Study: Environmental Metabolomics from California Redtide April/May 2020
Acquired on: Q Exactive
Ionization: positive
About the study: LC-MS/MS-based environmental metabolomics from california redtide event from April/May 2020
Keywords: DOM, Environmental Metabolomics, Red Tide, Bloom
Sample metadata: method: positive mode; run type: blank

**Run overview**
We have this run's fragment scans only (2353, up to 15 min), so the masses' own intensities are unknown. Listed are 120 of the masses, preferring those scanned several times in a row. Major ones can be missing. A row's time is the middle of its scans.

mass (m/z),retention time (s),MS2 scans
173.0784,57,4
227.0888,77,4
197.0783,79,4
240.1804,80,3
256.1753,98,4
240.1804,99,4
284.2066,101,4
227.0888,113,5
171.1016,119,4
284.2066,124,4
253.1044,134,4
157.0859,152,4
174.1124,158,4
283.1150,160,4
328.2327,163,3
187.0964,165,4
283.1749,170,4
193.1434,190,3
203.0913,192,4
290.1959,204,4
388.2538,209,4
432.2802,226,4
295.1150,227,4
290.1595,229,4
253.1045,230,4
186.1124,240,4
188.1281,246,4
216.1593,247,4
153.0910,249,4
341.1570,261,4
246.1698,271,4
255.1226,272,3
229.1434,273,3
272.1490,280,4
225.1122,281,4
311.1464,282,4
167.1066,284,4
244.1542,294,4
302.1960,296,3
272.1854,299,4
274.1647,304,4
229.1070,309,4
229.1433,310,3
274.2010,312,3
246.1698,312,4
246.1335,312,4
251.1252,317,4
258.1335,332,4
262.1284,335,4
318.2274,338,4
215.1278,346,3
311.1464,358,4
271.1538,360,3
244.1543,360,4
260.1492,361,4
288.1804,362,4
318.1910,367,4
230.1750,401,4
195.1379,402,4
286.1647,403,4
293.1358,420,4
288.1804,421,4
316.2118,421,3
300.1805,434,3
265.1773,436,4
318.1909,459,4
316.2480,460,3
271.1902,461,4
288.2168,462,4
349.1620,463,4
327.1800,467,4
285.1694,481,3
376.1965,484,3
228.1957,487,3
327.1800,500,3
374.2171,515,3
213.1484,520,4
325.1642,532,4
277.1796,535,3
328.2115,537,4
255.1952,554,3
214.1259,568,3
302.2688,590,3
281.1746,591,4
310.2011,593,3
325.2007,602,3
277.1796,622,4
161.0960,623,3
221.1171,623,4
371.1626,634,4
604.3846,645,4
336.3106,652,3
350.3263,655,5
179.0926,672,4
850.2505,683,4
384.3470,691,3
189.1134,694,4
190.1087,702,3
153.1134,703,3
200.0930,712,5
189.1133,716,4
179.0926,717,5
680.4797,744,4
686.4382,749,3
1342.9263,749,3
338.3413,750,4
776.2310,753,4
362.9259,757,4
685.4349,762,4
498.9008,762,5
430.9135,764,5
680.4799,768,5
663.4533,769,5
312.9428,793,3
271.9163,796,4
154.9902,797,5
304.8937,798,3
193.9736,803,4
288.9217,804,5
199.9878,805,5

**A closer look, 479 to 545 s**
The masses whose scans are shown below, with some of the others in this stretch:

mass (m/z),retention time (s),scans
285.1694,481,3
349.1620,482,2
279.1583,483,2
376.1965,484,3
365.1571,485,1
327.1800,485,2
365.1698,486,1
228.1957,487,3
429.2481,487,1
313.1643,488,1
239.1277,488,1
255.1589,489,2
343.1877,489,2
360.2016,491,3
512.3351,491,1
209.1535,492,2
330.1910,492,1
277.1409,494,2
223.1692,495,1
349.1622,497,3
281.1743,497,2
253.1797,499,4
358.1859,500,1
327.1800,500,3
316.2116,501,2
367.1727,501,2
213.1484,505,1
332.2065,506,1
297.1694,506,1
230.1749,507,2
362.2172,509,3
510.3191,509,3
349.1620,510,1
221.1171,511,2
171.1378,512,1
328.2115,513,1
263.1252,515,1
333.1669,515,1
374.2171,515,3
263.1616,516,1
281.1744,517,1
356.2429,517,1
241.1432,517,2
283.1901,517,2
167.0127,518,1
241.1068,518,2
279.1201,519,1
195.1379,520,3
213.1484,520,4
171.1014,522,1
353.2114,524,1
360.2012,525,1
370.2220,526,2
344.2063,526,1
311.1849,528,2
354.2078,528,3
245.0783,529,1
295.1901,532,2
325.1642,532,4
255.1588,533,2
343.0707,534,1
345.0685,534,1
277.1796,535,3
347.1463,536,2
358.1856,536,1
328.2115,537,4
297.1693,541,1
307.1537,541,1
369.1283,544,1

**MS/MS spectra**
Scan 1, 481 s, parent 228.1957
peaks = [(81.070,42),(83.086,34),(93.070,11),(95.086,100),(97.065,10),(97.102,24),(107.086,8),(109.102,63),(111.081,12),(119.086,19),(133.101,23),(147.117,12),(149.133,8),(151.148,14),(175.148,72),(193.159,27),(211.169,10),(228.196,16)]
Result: Ion formula C13H26NO2+; adduct and structure open. (p = 1.00). Class: Fatty Acyls.
Assigned peaks:
  81.070 C6H9+
  83.086 C6H11+
  93.070 C7H9+
  95.086 C7H11+
  97.065 C6H9O+
  97.102 C7H13+
  107.086 C8H11+
  109.102 C8H13+
  111.081 C7H11O+
  119.086 C9H11+
  133.101 C10H13+
  147.117 C11H15+
  149.133 C11H17+
  151.148 C11H19+ (C2H7NO2 lost)
  175.148 C13H19+ (2 H2O + NH3 lost)
  193.159 C13H21O+ (H2O + NH3 lost)
  211.169 C13H23O2+ (NH3 lost)
  228.196 precursor

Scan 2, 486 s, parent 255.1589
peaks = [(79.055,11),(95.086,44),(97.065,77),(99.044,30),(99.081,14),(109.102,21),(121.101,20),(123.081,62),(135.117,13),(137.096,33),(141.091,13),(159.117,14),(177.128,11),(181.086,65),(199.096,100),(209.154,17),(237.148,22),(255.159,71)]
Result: Ion formula C14H23O4+; adduct and structure open. (p = 0.99).
Assigned peaks:
  79.055 C6H7+
  95.086 C7H11+
  97.065 C6H9O+
  99.044 C5H7O2+
  99.081 C6H11O+
  109.102 C8H13+
  135.117 C10H15+
  141.091 C8H13O2+
  159.117 C12H15+
  177.128 C12H17O+ (C2H6O3 lost)
  181.086 C10H13O3+ (C4H10O lost)
  199.096 C10H15O4+ (C4H8 lost)
  209.154 C13H21O2+ (CH2O2 lost)
  237.148 C14H21O3+ (H2O lost)
  255.159 precursor

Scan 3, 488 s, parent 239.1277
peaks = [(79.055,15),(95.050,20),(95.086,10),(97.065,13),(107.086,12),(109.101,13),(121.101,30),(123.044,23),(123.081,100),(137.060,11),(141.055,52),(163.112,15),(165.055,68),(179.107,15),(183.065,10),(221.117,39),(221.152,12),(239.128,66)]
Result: C13H19O4+; most likely C13H18O4 as [M+H]+. No structure assigned. (p = 0.91).
Assigned peaks:
  79.055 C6H7+
  95.050 C6H7O+
  95.086 C7H11+
  97.065 C6H9O+
  107.086 C8H11+
  109.101 C8H13+
  123.044 C7H7O2+
  137.060 C8H9O2+
  141.055 C7H9O3+ (C6H10O lost)
  163.112 C11H15O+ (C2H4O3 lost)
  165.055 C9H9O3+ (C4H10O lost)
  179.107 C11H15O2+ (C2H4O2 lost)
  183.065 C9H11O4+ (C4H8 lost)
  221.117 C13H17O3+ (H2O lost)
  239.128 precursor

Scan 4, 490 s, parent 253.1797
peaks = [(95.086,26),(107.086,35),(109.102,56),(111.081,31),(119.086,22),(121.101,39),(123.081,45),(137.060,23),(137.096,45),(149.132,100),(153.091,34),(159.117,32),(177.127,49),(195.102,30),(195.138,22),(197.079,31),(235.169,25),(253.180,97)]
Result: C15H25O3+; most likely C15H24O3 as [M+H]+. No structure assigned. (p = 0.85).
Assigned peaks:
  95.086 C7H11+
  107.086 C8H11+
  109.102 C8H13+
  111.081 C7H11O+
  119.086 C9H11+
  137.060 C8H9O2+
  149.132 C11H17+
  153.091 C9H13O2+
  159.117 C12H15+
  177.127 C12H17O+ (C3H8O2 lost)
  195.102 C11H15O3+ (C4H10 lost)
  195.138 C12H19O2+ (C3H6O lost)
  253.180 precursor

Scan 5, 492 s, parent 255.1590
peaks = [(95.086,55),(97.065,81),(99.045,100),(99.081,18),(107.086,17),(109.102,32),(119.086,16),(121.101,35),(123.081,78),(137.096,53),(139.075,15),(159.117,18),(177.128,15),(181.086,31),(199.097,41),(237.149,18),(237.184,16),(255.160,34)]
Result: Ion formula C14H23O4+; adduct and structure open. (p = 0.99).
Assigned peaks:
  95.086 C7H11+
  97.065 C6H9O+
  99.045 C5H7O2+
  99.081 C6H11O+
  107.086 C8H11+
  109.102 C8H13+
  119.086 C9H11+
  139.075 C8H11O2+
  159.117 C12H15+
  177.128 C12H17O+ (C2H6O3 lost)
  181.086 C10H13O3+ (C4H10O lost)
  199.097 C10H15O4+ (C4H8 lost)
  237.149 C14H21O3+ (H2O lost)
  255.160 precursor

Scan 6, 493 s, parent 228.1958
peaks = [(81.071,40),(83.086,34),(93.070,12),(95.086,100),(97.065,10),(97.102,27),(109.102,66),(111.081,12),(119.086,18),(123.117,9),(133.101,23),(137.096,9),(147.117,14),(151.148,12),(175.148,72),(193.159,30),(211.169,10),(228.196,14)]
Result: Ion formula C13H26NO2+; adduct and structure open. (p = 1.00). Class: Fatty Acyls.
Assigned peaks:
  81.071 C6H9+
  83.086 C6H11+
  93.070 C7H9+
  95.086 C7H11+
  97.065 C6H9O+
  97.102 C7H13+
  109.102 C8H13+
  111.081 C7H11O+
  119.086 C9H11+
  123.117 C9H15+
  133.101 C10H13+
  147.117 C11H15+
  151.148 C11H19+ (C2H7NO2 lost)
  175.148 C13H19+ (2 H2O + NH3 lost)
  193.159 C13H21O+ (H2O + NH3 lost)
  211.169 C13H23O2+ (NH3 lost)
  228.196 precursor

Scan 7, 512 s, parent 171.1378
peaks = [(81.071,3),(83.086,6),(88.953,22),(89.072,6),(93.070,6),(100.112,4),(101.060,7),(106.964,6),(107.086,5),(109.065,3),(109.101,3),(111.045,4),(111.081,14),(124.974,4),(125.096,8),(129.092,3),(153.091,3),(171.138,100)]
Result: C10H19O2+; most likely C10H18O2 as [M+H]+. No structure assigned. (p = 0.94).
Assigned peaks:
  81.071 C6H9+ (C4H10O2 lost)
  83.086 C6H11+ (C4H8O2 lost)
  93.070 C7H9+
  101.060 C5H9O2+ (C5H10 lost)
  107.086 C8H11+
  109.065 C7H9O+
  109.101 C8H13+ (C2H6O2 lost)
  111.081 C7H11O+ (C3H8O lost)
  125.096 C8H13O+ (C2H6O lost)
  129.092 C7H13O2+ (C3H6 lost)
  171.138 precursor

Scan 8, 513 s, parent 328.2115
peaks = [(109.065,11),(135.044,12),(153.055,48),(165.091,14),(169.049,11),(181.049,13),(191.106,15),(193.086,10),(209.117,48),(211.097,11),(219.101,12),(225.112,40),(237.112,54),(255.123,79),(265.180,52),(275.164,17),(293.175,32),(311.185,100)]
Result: C17H30NO5+; most likely C17H26O5 as [M+NH4]+. No structure assigned. (p = 0.97).
Assigned peaks:
  109.065 C7H9O+
  135.044 C8H7O2+
  153.055 C8H9O3+
  165.091 C10H13O2+
  169.049 C8H9O4+
  209.117 C12H17O3+
  211.097 C11H15O4+
  225.112 C12H17O4+
  255.123 C13H19O5+ (C4H11N lost)
  293.175 C17H25O4+ (H2O + NH3 lost)

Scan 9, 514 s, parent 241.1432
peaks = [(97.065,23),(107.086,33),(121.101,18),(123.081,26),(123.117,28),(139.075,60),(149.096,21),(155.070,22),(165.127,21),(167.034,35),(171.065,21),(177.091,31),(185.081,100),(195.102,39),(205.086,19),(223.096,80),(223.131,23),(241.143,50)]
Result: C13H21O4+; most likely C13H20O4 as [M+H]+. No structure assigned. (p = 0.85).
Assigned peaks:
  97.065 C6H9O+
  107.086 C8H11+
  123.117 C9H15+
  139.075 C8H11O2+
  149.096 C10H13O+ (C3H8O3 lost)
  155.070 C8H11O3+ (C5H10O lost)
  165.127 C11H17O+ (C2H4O3 lost)
  171.065 C8H11O4+ (C5H10 lost)
  177.091 C11H13O2+
  185.081 C9H13O4+ (C4H8 lost)
  195.102 C11H15O3+ (C2H6O lost)
  241.143 precursor

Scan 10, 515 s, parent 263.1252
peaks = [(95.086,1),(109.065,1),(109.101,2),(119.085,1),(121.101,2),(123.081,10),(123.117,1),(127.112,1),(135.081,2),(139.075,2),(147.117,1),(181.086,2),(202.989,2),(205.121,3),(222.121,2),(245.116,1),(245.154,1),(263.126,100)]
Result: Comes out with scan 9, and the two masses fit one molecule, C13H20O4, as [M+H]+ there and [M+Na]+ here. So this ion is probably C13H20NaO4+.
Assigned peaks:
  95.086 C7H11+
  109.065 C7H9O+
  109.101 C8H13+
  119.085 C9H11+
  123.117 C9H15+
  127.112 C8H15O+
  135.081 C9H11O+
  139.075 C8H11O2+
  147.117 C11H15+
  181.086 C10H13O3+ (C3H7NaO lost)
  205.121 C11H18NaO2+ (C2H2O2 lost)
  245.116 C13H18NaO3+ (H2O lost)
  263.126 precursor

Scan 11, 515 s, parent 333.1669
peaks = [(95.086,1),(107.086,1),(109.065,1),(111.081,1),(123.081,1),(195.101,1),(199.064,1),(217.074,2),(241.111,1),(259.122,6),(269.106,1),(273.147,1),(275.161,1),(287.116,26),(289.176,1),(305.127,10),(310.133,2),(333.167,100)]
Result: Appears at about the same time as scan 8, and the two masses fit one molecule, C17H26O5, as [M+NH4]+ there and [M+Na]+ here. The ion is then C17H26NaO5+.

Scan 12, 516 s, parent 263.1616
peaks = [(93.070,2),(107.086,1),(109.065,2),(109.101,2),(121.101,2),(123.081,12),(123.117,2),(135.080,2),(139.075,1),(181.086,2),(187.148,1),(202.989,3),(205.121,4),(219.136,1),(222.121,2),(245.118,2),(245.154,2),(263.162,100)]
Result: C14H24NaO3+; most likely C14H24O3 as [M+Na]+. No structure assigned. Another ion of the same compound would help confirm this. (p = 0.86).
Assigned peaks:
  93.070 C7H9+
  107.086 C8H11+
  109.065 C7H9O+
  109.101 C8H13+
  123.117 C9H15+
  135.080 C9H11O+
  139.075 C8H11O2+
  187.148 C14H19+
  205.121 C11H18NaO2+ (C3H6O lost)
  219.136 C12H20NaO2+ (C2H4O lost)
  263.162 precursor

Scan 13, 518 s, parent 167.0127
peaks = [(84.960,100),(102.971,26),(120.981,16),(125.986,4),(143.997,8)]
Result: Likely inorganic or metal-containing ion. (p = 0.80)

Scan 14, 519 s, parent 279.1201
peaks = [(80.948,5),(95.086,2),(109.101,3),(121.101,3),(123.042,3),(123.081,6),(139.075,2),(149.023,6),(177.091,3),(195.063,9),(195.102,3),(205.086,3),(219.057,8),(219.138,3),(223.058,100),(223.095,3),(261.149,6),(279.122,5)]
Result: C13H20NaO5+; most likely C13H20O5 as [M+Na]+. No structure assigned. (p = 0.79).
Assigned peaks:
  149.023 C8H5O3+
  195.063 C8H12NaO4+ (C5H8O lost)
  223.058 C9H12NaO5+ (C4H8 lost)
  279.122 precursor

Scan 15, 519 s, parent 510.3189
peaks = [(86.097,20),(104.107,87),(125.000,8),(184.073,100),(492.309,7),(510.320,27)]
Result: Tentatively the lipid LPC 16:1;O (C24H48NO8P, [M+H]+). (p = 0.95).
Assigned peaks:
  86.097 C5H12N+
  104.107 C5H14NO+
  125.000 C2H6O4P+
  184.073 C5H15NO4P+
  492.309 C24H47NO7P+ (H2O lost)
  510.320 precursor

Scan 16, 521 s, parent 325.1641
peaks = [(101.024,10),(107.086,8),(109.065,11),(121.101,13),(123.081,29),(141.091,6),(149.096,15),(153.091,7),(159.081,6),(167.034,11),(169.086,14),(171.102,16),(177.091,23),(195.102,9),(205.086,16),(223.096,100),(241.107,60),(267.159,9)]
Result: C17H25O6+; most likely C17H24O6 as [M+H]+. No structure assigned. (p = 0.71).
Assigned peaks:
  101.024 C4H5O3+
  107.086 C8H11+
  109.065 C7H9O+
  141.091 C8H13O2+
  149.096 C10H13O+
  153.091 C9H13O2+
  159.081 C11H11O+
  167.034 C8H7O4+
  169.086 C9H13O3+
  171.102 C9H15O3+
  177.091 C11H13O2+
  195.102 C11H15O3+
  205.086 C12H13O3+
  223.096 C12H15O4+
  241.107 C12H17O5+ (C5H8O lost)
  267.159 C15H23O4+ (C2H2O2 lost)

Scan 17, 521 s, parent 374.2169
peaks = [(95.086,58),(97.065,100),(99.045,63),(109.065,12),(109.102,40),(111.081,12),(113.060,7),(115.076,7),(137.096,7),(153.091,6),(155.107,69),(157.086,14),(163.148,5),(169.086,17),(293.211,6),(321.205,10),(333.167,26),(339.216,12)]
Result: C18H32NO7+; most likely C18H28O7 as [M+NH4]+. No structure assigned. (p = 0.86).
Assigned peaks:
  95.086 C7H11+
  97.065 C6H9O+
  99.045 C5H7O2+
  109.065 C7H9O+
  109.102 C8H13+
  111.081 C7H11O+
  113.060 C6H9O2+
  115.076 C6H11O2+
  153.091 C9H13O2+
  155.107 C9H15O2+
  157.086 C8H13O3+
  163.148 C12H19+
  169.086 C9H13O3+

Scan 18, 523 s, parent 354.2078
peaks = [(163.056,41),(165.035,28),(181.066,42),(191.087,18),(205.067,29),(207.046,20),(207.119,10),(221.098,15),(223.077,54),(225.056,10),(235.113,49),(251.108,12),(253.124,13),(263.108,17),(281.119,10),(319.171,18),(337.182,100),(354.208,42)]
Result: Neutral losses: NH3 to 337.182, H2O + NH3 to 319.171. No confident formula. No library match.

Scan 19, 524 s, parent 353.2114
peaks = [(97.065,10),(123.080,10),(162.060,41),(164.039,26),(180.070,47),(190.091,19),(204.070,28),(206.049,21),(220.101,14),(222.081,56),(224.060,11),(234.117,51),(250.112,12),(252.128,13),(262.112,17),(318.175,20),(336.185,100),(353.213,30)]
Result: Probably not a sample metabolite as such: calcium adduct ion, CaC17H33N2O3+. (p = 0.57)

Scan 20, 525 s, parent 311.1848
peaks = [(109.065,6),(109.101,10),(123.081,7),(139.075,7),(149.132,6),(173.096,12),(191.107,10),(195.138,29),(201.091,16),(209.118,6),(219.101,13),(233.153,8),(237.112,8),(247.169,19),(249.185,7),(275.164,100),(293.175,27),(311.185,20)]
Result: C17H27O5+; most likely C17H26O5 as [M+H]+. No structure assigned.

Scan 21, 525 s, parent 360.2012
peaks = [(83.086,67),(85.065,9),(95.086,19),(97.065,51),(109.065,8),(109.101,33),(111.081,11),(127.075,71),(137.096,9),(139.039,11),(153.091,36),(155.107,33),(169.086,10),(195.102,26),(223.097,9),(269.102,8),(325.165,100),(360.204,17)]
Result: C17H30NO7+; most likely C17H26O7 as [M+NH4]+. No structure assigned. (p = 0.84).
Assigned peaks:
  83.086 C6H11+
  85.065 C5H9O+
  95.086 C7H11+
  97.065 C6H9O+
  109.065 C7H9O+
  109.101 C8H13+
  111.081 C7H11O+
  127.075 C7H11O2+
  139.039 C7H7O3+
  153.091 C9H13O2+
  155.107 C9H15O2+
  169.086 C9H13O3+
  195.102 C11H15O3+
  325.165 C17H25O6+ (H2O + NH3 lost)
  360.204 precursor

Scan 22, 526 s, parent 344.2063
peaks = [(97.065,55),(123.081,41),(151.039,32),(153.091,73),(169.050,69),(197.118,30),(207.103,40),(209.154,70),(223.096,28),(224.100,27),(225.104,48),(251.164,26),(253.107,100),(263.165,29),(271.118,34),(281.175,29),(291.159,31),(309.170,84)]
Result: C17H30NO6+; most likely C17H26O6 as [M+NH4]+. No structure assigned. (p = 0.95).
Assigned peaks:
  97.065 C6H9O+
  151.039 C8H7O3+
  153.091 C9H13O2+
  169.050 C8H9O4+
  197.118 C11H17O3+
  209.154 C13H21O2+
  251.164 C15H23O3+ (C2H7NO3 lost)
  263.165 C16H23O3+
  271.118 C13H19O6+ (C4H11N lost)
  281.175 C16H25O4+ (CH5NO2 lost)
  291.159 C17H23O4+ (2 H2O + NH3 lost)
  309.170 C17H25O5+ (H2O + NH3 lost)

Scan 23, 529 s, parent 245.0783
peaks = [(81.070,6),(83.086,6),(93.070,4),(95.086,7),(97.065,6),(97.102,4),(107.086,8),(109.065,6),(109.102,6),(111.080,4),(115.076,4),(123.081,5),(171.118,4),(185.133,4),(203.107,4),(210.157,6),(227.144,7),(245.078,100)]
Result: Ion formula probably C12H14NaO4+. (p = 0.68).
Assigned peaks:
  81.070 C6H9+
  83.086 C6H11+
  93.070 C7H9+
  95.086 C7H11+
  97.065 C6H9O+
  107.086 C8H11+
  109.065 C7H9O+
  109.102 C8H13+
  111.080 C7H11O+
  115.076 C6H11O2+
  245.078 precursor

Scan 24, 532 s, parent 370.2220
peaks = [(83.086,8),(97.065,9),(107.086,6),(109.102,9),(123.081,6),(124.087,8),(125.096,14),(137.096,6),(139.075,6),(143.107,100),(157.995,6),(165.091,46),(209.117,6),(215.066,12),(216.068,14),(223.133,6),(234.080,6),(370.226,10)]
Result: Ion formula probably C19H32NO6+. (p = 0.53).
Assigned peaks:
  83.086 C6H11+
  97.065 C6H9O+
  107.086 C8H11+
  109.102 C8H13+
  125.096 C8H13O+
  139.075 C8H11O2+
  143.107 C8H15O2+
  165.091 C10H13O2+
  209.117 C12H17O3+
  223.133 C13H19O3+
  370.226 precursor

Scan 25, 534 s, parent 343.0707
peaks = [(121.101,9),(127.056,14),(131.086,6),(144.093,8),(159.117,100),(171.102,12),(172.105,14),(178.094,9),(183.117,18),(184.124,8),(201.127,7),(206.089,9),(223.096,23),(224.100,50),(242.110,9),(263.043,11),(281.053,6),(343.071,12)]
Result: Small ions: 131.086 C10H11+. Tentative formulas, best first: C17H15ClF3O2+, score 0.27. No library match.

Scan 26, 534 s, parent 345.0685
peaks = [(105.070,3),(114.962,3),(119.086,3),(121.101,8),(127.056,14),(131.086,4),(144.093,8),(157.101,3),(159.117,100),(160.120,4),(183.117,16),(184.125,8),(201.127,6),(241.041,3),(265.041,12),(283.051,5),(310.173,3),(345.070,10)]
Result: No confident formula. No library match.

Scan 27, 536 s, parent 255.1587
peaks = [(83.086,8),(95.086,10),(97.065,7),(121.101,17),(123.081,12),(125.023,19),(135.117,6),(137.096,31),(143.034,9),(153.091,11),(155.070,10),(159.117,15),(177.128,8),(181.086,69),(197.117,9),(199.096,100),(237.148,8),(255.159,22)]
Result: Ion formula C14H23O4+; adduct and structure open. (p = 0.99).
Assigned peaks:
  83.086 C6H11+
  95.086 C7H11+
  97.065 C6H9O+
  125.023 C6H5O3+
  135.117 C10H15+
  143.034 C6H7O4+
  153.091 C9H13O2+
  155.070 C8H11O3+
  159.117 C12H15+
  177.128 C12H17O+ (C2H6O3 lost)
  181.086 C10H13O3+ (C4H10O lost)
  197.117 C11H17O3+ (C3H6O lost)
  199.096 C10H15O4+ (C4H8 lost)
  237.148 C14H21O3+ (H2O lost)
  255.159 precursor

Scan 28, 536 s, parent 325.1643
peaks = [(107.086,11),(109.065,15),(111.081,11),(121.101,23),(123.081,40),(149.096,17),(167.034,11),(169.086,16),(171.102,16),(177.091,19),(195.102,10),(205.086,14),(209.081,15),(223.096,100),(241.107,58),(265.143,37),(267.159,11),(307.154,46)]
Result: Ion formula C17H25O6+; adduct and structure open. (p = 0.99).
Assigned peaks:
  107.086 C8H11+
  109.065 C7H9O+
  111.081 C7H11O+
  149.096 C10H13O+
  167.034 C8H7O4+
  169.086 C9H13O3+
  171.102 C9H15O3+
  177.091 C11H13O2+
  195.102 C11H15O3+
  205.086 C12H13O3+
  209.081 C11H13O4+
  223.096 C12H15O4+
  241.107 C12H17O5+ (C5H8O lost)
  267.159 C15H23O4+ (C2H2O2 lost)
  307.154 C17H23O5+ (H2O lost)

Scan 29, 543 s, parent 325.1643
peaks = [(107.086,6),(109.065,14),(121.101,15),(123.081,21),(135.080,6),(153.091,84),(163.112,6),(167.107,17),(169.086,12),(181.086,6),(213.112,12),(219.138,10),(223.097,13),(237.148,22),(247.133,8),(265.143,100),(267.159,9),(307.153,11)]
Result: Ion formula C17H25O6+; adduct and structure open. (p = 0.99).
Assigned peaks:
  107.086 C8H11+
  109.065 C7H9O+
  135.080 C9H11O+
  153.091 C9H13O2+
  163.112 C11H15O+
  167.107 C10H15O2+
  169.086 C9H13O3+
  181.086 C10H13O3+
  213.112 C11H17O4+
  219.138 C14H19O2+
  223.097 C12H15O4+
  237.148 C14H21O3+ (C3H4O3 lost)
  265.143 C15H21O4+ (C2H4O2 lost)
  267.159 C15H23O4+ (C2H2O2 lost)

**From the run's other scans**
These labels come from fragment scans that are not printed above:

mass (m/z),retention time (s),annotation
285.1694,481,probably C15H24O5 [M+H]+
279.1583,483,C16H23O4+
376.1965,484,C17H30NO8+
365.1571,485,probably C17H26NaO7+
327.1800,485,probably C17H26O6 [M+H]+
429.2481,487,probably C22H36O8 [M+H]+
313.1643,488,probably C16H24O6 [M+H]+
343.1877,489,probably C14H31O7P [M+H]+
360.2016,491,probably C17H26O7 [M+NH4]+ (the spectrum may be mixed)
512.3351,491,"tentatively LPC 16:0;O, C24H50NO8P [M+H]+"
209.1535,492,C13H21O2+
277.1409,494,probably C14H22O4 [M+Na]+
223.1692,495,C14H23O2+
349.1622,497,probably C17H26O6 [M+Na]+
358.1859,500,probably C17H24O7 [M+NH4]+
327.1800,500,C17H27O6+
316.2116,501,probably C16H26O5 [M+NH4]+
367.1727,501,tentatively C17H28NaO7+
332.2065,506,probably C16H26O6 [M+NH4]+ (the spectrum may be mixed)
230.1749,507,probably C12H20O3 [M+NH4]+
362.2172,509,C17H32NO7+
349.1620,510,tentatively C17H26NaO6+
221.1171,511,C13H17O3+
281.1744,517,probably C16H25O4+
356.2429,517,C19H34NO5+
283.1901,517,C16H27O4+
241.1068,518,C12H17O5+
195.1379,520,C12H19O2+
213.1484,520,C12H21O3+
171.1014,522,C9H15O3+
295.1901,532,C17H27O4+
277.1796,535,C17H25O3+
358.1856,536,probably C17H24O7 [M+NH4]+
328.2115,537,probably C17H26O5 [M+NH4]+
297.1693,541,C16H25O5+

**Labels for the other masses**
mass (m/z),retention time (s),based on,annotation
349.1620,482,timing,probably [M+Na]+ of the molecule that gives 327.1800 (C17H26O6)
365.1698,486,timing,probably [M+Na]+ of the molecule that gives 343.1877 (C14H31O7P)
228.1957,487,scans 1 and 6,C13H26NO2+
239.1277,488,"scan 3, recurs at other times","probably C13H18O4 [M+H]+ (perhaps background, or a peak's tail)"
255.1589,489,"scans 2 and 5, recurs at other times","C14H23O4+ (perhaps background, or a peak's tail)"
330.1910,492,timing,probably [M+NH4]+ of the molecule that gives 313.1643 (C16H24O6)
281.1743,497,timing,probably [M+H-H2O]+ of the molecule that gives 316.2116 (C16H26O5)
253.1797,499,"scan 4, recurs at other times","probably C15H24O3 [M+H]+ (perhaps background, or a peak's tail)"
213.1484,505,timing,probably [M+H]+ of the molecule that gives 230.1749 (C12H20O3)
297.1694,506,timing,probably [M+H-H2O]+ of the molecule that gives 332.2065 (C16H26O6)
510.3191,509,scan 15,"tentatively LPC 16:1;O, C24H48NO8P [M+H]+"
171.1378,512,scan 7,probably C10H18O2 [M+H]+
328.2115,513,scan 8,probably C17H26O5 [M+NH4]+
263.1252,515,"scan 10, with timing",probably [M+Na]+ of the molecule that gives 241.1432 (C13H20O4)
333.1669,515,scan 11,probably C17H26NaO5+
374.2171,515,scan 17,probably C18H28O7 [M+NH4]+
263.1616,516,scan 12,probably C14H24O3 [M+Na]+
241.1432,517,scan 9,probably C13H20O4 [M+H]+
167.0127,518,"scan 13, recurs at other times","probably an inorganic or metal-containing ion (perhaps background, or a peak's tail)"
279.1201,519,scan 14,probably C13H20O5 [M+Na]+
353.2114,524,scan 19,probably a calcium adduct ion
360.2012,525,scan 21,probably C17H26O7 [M+NH4]+
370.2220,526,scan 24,tentatively C19H32NO6+
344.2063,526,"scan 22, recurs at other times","probably C17H26O6 [M+NH4]+ (perhaps background, or a peak's tail)"
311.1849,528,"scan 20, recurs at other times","probably C17H26O5 [M+H]+ (perhaps background, or a peak's tail)"
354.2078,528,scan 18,not assigned
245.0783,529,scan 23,tentatively C12H14NaO4+
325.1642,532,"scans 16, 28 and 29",probably C17H24O6 [M+H]+
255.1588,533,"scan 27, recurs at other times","C14H23O4+ (perhaps background, or a peak's tail)"
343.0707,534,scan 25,not assigned
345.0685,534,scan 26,not assigned
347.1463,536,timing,probably [M+Na]+ of the molecule that gives 325.1642 (C17H24O6)
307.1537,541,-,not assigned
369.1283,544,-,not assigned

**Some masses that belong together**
- At 485 s, 2 masses probably come from one molecule, C17H26O6: 327.1800 [M+H]+ and 349.1620 [M+Na]+.
- At 488 s, 2 masses probably come from one molecule, C16H24O6: 313.1643 [M+H]+ and 330.1910 [M+NH4]+.
- At 489 s, 2 masses probably come from one molecule, C14H31O7P: 343.1877 [M+H]+ and 365.1698 [M+Na]+.
- At 501 s, 2 masses probably come from one molecule, C16H26O5: 316.2116 [M+NH4]+ and 281.1743 [M+H-H2O]+.
- At 506 s, 2 masses probably come from one molecule, C16H26O6: 332.2065 [M+NH4]+ and 297.1694 [M+H-H2O]+.
- At 507 s, 2 masses probably come from one molecule, C12H20O3: 230.1749 [M+NH4]+ and 213.1484 [M+H]+.
- At 517 s, 2 masses probably come from one molecule, C13H20O4: 241.1432 [M+H]+ and 263.1252 [M+Na]+.
- At 532 s, 2 masses probably come from one molecule, C17H24O6: 325.1642 [M+H]+ and 347.1463 [M+Na]+.